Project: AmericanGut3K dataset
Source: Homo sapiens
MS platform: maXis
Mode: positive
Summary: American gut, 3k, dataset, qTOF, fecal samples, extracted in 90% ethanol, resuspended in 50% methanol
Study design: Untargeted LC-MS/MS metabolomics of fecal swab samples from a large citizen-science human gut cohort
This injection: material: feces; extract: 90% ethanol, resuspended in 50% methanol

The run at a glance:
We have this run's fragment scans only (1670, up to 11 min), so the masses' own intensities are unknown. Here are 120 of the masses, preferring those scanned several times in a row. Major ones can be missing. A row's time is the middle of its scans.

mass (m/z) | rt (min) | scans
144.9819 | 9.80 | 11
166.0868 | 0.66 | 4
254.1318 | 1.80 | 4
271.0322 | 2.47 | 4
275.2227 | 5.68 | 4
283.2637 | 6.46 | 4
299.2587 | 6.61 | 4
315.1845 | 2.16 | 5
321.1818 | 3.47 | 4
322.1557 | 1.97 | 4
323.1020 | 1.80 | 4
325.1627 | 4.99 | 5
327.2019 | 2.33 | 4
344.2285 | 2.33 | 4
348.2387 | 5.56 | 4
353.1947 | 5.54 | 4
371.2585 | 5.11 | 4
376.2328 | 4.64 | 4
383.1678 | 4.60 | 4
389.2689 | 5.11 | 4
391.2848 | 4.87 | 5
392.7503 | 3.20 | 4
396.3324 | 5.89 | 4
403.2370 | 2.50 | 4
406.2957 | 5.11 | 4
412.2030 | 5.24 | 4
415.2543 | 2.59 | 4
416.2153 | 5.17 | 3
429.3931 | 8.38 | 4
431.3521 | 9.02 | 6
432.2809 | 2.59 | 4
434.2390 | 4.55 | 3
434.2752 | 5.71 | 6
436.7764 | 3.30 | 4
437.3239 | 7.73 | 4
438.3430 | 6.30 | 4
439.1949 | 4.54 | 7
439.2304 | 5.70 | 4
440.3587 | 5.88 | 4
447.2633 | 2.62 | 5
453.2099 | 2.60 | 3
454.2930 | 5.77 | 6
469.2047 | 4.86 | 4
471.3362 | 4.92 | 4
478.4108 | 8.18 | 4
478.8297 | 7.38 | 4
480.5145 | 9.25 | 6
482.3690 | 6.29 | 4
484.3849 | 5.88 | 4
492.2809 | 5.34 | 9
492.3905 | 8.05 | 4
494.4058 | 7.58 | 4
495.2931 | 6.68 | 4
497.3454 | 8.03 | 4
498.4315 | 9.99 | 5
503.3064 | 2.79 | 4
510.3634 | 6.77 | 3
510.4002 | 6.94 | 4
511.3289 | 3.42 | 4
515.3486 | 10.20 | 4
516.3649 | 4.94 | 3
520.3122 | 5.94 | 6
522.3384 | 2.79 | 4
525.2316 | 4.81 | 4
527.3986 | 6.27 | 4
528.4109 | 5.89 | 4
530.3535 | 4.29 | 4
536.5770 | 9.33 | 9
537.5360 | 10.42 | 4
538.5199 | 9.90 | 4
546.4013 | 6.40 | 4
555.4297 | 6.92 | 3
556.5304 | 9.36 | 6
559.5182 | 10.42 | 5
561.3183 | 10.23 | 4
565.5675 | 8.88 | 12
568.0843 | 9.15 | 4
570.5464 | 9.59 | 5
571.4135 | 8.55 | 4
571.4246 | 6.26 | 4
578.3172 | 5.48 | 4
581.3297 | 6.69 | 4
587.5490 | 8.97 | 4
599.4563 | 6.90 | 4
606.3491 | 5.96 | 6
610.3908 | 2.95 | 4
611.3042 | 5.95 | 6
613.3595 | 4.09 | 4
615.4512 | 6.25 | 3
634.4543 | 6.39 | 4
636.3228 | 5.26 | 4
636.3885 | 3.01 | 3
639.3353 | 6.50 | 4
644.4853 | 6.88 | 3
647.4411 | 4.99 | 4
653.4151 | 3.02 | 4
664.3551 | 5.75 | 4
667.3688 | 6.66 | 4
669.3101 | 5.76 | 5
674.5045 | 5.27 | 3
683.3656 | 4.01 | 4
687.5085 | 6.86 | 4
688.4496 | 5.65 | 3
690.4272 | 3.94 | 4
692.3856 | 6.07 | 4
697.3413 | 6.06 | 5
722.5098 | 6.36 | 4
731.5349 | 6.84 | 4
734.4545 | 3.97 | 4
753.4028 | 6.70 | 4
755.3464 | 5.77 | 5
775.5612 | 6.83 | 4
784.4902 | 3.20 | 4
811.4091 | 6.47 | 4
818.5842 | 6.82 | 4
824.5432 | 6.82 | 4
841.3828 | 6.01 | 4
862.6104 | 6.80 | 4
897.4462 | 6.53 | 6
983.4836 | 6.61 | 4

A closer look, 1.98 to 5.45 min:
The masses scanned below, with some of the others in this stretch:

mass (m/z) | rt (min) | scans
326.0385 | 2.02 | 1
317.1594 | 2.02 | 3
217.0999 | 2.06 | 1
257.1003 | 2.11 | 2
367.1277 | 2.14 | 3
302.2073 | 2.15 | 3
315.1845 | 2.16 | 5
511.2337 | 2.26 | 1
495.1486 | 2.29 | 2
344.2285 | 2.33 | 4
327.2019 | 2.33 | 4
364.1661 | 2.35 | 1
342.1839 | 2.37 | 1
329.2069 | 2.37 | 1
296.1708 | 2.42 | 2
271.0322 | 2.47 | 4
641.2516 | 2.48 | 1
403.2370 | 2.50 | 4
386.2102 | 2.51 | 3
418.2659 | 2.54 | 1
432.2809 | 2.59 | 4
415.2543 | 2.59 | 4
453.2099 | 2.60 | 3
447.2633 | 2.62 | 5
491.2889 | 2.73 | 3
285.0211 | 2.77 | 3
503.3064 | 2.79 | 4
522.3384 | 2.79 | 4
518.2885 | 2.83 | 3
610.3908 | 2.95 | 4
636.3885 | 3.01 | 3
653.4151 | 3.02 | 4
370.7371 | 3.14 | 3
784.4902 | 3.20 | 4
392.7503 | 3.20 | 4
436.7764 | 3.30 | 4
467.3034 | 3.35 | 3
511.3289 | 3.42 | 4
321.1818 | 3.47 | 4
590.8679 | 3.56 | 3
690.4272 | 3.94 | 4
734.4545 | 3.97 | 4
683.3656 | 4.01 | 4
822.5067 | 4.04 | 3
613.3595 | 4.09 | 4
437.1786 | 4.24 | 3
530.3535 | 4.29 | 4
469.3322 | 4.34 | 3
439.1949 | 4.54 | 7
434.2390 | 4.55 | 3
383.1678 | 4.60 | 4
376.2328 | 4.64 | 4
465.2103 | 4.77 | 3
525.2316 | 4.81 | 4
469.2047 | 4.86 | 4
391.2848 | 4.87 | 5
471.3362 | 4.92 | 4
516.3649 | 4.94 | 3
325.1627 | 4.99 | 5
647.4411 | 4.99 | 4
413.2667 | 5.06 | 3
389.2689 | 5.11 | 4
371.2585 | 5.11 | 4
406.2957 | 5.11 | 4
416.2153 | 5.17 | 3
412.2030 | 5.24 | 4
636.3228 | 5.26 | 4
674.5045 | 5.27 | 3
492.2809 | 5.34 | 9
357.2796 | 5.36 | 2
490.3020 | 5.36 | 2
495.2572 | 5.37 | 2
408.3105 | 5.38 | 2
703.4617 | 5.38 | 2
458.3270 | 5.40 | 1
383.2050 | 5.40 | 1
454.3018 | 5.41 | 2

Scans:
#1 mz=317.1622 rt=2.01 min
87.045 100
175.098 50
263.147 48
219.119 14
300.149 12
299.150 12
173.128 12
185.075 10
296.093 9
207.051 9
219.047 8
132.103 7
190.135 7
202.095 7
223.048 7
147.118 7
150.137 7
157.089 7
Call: Losses from the precursor: H2O to 299.150. By mass alone: 87.045 C4H7O2+.

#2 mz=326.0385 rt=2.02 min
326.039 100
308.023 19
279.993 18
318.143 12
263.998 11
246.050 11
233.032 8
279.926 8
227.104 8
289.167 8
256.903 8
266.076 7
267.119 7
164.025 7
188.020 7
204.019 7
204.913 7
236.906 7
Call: Tentative composition C11H12N5O3S2+. A better scan would help confirm this.

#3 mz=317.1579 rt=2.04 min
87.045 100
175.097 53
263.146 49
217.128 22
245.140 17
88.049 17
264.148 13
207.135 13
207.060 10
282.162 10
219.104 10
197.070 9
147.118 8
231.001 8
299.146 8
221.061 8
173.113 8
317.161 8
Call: Tentative composition C15H25O7+. A better scan would help confirm this.

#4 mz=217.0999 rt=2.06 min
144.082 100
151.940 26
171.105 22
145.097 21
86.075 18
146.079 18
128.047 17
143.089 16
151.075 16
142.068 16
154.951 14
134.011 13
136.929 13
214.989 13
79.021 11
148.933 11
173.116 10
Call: Losses from the precursor: C2H5NO2 to 142.068. By mass alone: 145.097 C6H13N2O2+.

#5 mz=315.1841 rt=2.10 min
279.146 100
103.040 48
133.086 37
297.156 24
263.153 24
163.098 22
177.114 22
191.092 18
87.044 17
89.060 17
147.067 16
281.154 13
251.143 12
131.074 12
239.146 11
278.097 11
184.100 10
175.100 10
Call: By mass alone: 103.040 C4H7O3+, 89.060 C4H9O2+, 87.044 C4H7O2+.

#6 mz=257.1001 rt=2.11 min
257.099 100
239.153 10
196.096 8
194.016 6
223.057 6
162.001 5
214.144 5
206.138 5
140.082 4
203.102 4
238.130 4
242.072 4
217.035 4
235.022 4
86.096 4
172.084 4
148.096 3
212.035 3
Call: By mass alone: 148.096 C6H14NO3+, 86.096 C5H12N+.

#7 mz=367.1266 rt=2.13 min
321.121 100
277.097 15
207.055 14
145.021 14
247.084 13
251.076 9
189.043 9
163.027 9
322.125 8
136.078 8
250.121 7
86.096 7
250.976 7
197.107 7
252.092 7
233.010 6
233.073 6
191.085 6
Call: Ion C20H19N2O5+, likely [M+H]+ of C20H18N2O5; structure open. A better scan would help confirm this. Estimated probability 0.73.
Annotated peaks:
  m/z 321.121 C19H17N2O3+ loss of CH2O2
  m/z 277.097 C17H13N2O2+ loss of C3H6O3
  m/z 250.121 C17H16NO+
  m/z 247.084 C13H13NO4+•
  m/z 207.055 C13H7N2O+
  m/z 197.107 C13H13N2+
  m/z 191.085 C15H11+

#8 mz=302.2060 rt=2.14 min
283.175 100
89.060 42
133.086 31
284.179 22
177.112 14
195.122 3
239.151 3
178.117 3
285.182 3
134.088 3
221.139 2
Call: Probably not a sample metabolite as such: magnesium adduct ion, MgC16H31O2Na+. Estimated probability 0.53.

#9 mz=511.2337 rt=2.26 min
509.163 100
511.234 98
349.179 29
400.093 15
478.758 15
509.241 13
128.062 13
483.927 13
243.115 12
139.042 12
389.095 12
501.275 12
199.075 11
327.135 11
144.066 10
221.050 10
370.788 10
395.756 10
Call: Losses from the precursor: C6H10O5 to 349.179. By mass alone: 144.066 C6H10NO3+.

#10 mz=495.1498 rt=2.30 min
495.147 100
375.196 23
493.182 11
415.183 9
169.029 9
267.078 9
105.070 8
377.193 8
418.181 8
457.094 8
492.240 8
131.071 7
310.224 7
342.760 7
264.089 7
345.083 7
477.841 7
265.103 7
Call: Losses from the precursor: HPO3 to 415.183. By mass alone: 131.071 C6H11O3+, 105.070 C8H9+.

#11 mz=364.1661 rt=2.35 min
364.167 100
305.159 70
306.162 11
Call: Ion formula C21H22N3O3+; adduct and structure open. A better scan would help confirm this.

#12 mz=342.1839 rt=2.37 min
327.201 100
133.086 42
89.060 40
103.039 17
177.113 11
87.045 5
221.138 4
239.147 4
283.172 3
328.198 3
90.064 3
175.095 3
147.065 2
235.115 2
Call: Probably not a sample metabolite as such: magnesium adduct ion, MgC18H28N3S+. Estimated probability 0.64.

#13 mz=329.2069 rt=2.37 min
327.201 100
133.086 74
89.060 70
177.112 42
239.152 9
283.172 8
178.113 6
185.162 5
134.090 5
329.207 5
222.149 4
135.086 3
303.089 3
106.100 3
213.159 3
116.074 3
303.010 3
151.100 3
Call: By mass alone: 89.060 C4H9O2+.

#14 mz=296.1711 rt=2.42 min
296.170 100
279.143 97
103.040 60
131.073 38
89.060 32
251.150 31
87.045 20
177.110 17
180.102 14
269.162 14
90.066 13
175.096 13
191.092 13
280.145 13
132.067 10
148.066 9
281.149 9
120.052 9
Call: Tentative composition C12H26NO7+. A better scan would help confirm this. Estimated probability 0.88.
Annotated peaks:
  m/z 296.170 precursor
  m/z 279.143 C12H23O7+ loss of NH3
  m/z 191.092 C11H13NO2+•
  m/z 180.102 C10H14NO2+
  m/z 175.096 C8H15O4+
  m/z 89.060 C4H9O2+
  m/z 87.045 C4H7O2+

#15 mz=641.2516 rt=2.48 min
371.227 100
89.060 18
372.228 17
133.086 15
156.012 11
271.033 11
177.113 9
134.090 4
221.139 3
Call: By mass alone: 89.060 C4H9O2+.

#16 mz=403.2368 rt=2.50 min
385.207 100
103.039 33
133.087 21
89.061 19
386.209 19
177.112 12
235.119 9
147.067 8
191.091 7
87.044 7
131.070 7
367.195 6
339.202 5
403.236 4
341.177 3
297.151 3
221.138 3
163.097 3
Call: Probably not a sample metabolite as such: magnesium adduct ion, MgC14H36N4O6Na+. Estimated probability 0.73.

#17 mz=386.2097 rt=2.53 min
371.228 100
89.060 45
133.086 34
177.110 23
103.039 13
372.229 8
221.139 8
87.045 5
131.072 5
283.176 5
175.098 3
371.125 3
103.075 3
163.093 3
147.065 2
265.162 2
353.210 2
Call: Probably not a sample metabolite as such: magnesium adduct ion, MgC13H34N2O9+. A better scan would help confirm this. Estimated probability 0.63.

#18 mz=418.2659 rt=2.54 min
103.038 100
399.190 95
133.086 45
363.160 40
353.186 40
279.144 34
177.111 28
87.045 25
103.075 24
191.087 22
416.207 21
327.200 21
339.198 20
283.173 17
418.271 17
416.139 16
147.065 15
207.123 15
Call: By mass alone: 103.038 C4H7O3+.

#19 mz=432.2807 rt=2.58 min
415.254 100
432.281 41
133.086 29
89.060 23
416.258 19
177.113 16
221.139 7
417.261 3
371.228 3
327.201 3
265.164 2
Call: Likely Nonaethylene glycol, OCCOCCOCCOCCOCCOCCOCCOCCOCCO (C18H38O10, [M+NH4]+). Estimated probability 0.87. Class: Organooxygen compounds.
Annotated peaks:
  m/z 432.281 precursor
  m/z 415.254 C18H39O10+ loss of NH3
  m/z 221.139 C10H21O5+
  m/z 177.113 C8H17O4+
  m/z 89.060 C4H9O2+
Ranked candidates for C18H38O10 [M+NH4]+:
  Nonaethylene glycol, OCCOCCOCCOCCOCCOCCOCCOCCOCCO, p=0.87
  none of these, p=0.13

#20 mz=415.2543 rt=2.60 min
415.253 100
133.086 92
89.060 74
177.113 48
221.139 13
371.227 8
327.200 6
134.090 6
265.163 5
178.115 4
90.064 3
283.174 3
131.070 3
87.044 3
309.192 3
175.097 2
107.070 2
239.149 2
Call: Elutes with scan 19, and the two masses fit one molecule, C18H38O10, as [M+NH4]+ there and [M+H]+ here. [M+H]+ of Nonaethylene glycol (C18H38O10); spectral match. OCCOCCOCCOCCOCCOCCOCCOCCOCCO No standard was run, so an isomer is possible. Compound class: Organic oxygen compounds > Organooxygen compounds.
Annotated peaks:
  m/z 415.253 precursor
  m/z 371.227 C16H35O9+ loss of C2H4O
  m/z 327.200 C14H31O8+ loss of C4H8O2
  m/z 309.192 C14H29O7+
  m/z 283.174 C12H27O7+
  m/z 265.163 C12H25O6+
  m/z 239.149 C10H23O6+
  m/z 221.139 C10H21O5+
  m/z 177.113 C8H17O4+
  m/z 175.097 C8H15O4+
  m/z 131.070 C6H11O3+
  m/z 107.070 C4H11O3+
  m/z 89.060 C4H9O2+
  m/z 87.044 C4H7O2+

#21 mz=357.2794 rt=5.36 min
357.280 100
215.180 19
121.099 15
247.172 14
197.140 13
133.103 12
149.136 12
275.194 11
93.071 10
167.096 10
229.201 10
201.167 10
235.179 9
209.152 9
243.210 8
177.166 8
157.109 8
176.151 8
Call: Tentative composition C24H37O2+.

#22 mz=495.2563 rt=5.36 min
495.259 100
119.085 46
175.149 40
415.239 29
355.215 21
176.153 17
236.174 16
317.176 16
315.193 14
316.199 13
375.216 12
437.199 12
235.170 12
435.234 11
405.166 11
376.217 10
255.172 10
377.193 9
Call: Losses from the precursor: C2H4O2 to 435.234, C6H12O6 to 315.193. By mass alone: 119.085 C9H11+.

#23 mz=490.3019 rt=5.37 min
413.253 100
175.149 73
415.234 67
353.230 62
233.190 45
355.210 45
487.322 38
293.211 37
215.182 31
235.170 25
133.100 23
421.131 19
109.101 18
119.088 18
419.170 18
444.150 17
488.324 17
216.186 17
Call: Ion C24H44NO9+, likely [M+NH4]+ of C24H40O9; structure open. A better scan would help confirm this. Estimated probability 0.73.
Annotated peaks:
  m/z 413.253 C22H37O7+ loss of C2H7NO2
  m/z 355.210 C19H31O6+
  m/z 353.230 C20H33O5+
  m/z 293.211 C18H29O3+
  m/z 233.190 C16H25O+
  m/z 216.186 C16H24+•
  m/z 175.149 C13H19+
  m/z 109.101 C8H13+

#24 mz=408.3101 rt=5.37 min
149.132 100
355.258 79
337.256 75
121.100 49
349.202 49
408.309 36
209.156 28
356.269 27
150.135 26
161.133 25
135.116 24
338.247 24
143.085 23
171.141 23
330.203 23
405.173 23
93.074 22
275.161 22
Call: Ion formula C24H42NO4+; adduct and structure open. Much of the strong signal is not assigned to this ion.

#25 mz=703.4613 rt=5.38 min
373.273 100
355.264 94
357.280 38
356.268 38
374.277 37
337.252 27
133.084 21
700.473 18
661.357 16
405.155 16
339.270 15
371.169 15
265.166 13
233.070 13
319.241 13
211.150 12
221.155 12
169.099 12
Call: No confident match or formula.

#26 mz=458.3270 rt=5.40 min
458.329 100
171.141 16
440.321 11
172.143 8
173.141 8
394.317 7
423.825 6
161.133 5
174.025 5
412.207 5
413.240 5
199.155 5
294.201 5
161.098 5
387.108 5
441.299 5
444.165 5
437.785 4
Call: Tentative composition C28H44NO4+. A better scan would help confirm this.

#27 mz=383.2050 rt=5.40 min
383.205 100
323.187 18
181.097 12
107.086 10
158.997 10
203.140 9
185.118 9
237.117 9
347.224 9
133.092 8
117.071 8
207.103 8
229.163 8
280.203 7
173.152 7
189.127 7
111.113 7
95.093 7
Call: Losses from the precursor: C6H12O6 to 203.140. By mass alone: 107.086 C8H11+.

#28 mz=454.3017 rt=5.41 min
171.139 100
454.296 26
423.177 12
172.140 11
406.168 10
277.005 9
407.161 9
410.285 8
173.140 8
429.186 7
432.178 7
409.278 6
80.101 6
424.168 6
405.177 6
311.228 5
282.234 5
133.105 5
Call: Ion formula C21H44NO9+; adduct and structure open. A better scan would help confirm this.

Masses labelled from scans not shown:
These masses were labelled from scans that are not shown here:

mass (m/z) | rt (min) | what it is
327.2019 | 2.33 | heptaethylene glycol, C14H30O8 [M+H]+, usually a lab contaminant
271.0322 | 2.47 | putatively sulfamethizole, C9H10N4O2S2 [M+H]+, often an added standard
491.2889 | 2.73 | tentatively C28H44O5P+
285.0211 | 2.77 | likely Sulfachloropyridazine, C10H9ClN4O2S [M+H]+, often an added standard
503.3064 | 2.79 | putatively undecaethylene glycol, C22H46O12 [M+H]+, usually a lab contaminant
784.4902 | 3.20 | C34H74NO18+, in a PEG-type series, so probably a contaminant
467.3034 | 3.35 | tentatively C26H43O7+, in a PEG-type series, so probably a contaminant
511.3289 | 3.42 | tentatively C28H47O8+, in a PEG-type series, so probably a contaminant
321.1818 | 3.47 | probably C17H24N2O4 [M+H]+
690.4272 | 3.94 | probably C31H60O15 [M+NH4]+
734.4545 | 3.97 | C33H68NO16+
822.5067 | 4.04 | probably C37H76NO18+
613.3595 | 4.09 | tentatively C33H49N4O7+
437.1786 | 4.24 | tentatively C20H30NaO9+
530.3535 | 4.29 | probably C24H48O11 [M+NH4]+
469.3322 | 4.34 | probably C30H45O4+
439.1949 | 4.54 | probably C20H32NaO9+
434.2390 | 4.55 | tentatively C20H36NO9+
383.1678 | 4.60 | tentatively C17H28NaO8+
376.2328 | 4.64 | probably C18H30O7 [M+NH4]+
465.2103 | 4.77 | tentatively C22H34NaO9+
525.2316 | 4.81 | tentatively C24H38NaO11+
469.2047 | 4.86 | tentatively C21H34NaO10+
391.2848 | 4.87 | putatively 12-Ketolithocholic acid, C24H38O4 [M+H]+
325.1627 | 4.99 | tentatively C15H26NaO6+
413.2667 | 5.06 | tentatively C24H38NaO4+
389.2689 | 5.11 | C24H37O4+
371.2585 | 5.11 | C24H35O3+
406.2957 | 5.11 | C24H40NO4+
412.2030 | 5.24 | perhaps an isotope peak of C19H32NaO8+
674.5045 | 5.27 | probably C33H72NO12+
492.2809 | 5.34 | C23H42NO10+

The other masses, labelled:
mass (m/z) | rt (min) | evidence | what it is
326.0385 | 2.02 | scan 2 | tentatively C11H12N5O3S2+
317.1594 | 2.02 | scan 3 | tentatively C15H25O7+
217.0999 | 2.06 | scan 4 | unknown
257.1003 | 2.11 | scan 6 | unknown
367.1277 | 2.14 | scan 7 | probably C20H18N2O5 [M+H]+
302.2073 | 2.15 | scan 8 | probably a magnesium adduct ion
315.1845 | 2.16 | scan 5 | unknown
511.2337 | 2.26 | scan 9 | unknown
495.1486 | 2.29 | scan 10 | unknown
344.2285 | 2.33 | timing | probably [M+NH4]+ of the molecule that gives 327.2019 (heptaethylene glycol), usually a lab contaminant
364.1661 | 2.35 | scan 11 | probably C21H22N3O3+
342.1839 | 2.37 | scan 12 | probably a magnesium adduct ion, in a PEG-type series, so probably a contaminant
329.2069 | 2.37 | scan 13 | unknown
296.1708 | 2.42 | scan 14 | tentatively C12H26NO7+
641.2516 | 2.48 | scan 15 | unknown
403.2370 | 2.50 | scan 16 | probably a magnesium adduct ion
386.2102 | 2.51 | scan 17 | probably a magnesium adduct ion, in a PEG-type series, so probably a contaminant
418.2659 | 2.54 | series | likely a PEG-type polymer or detergent, in a series 44.026 Da apart in neutral mass
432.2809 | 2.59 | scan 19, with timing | probably [M+NH4]+ of the molecule that gives 415.2543 (putatively Nonaethylene glycol), usually a lab contaminant
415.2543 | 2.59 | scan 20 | putatively Nonaethylene glycol, C18H38O10 [M+H]+, usually a lab contaminant
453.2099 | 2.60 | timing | probably [M+K]+ of the molecule that gives 415.2543 (putatively Nonaethylene glycol), usually a lab contaminant
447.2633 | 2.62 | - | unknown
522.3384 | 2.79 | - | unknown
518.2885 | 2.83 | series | likely a PEG-type polymer or detergent, in a series 44.026 Da apart in neutral mass
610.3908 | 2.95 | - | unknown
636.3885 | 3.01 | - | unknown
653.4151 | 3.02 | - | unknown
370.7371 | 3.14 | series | likely a PEG-type polymer or detergent, in a series 44.026 Da apart in neutral mass
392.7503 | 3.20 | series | likely a PEG-type polymer or detergent, in a series 44.026 Da apart in neutral mass
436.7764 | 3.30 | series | likely a PEG-type polymer or detergent, in a series 44.026 Da apart in neutral mass
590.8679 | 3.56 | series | likely a PEG-type polymer or detergent, in a series 44.026 Da apart in neutral mass
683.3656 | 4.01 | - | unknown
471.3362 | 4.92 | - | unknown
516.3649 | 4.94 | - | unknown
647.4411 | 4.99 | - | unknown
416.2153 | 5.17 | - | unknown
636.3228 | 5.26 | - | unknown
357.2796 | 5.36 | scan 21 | tentatively C24H37O2+
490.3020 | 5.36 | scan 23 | probably C24H40O9 [M+NH4]+
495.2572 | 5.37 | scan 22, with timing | probably [M+Na]+ of the molecule that gives 490.3020 (C24H40O9)
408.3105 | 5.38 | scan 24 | probably C24H42NO4+ (the spectrum may be mixed)
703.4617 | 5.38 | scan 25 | unknown
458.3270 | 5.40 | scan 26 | tentatively C28H44NO4+
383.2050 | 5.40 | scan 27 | unknown
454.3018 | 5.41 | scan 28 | probably C21H44NO9+

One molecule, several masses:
- At 2.33 min, 2 masses probably come from one molecule, heptaethylene glycol (C14H30O8), usually a lab contaminant: 327.2019 [M+H]+ and 344.2285 [M+NH4]+.
- At 2.59 min, 3 masses probably come from one molecule, putatively Nonaethylene glycol (C18H38O10), usually a lab contaminant: 415.2543 [M+H]+, 432.2809 [M+NH4]+ and 453.2099 [M+K]+.
- At 5.36 min, 2 masses probably come from one molecule, C24H40O9: 490.3020 [M+NH4]+ and 495.2572 [M+Na]+.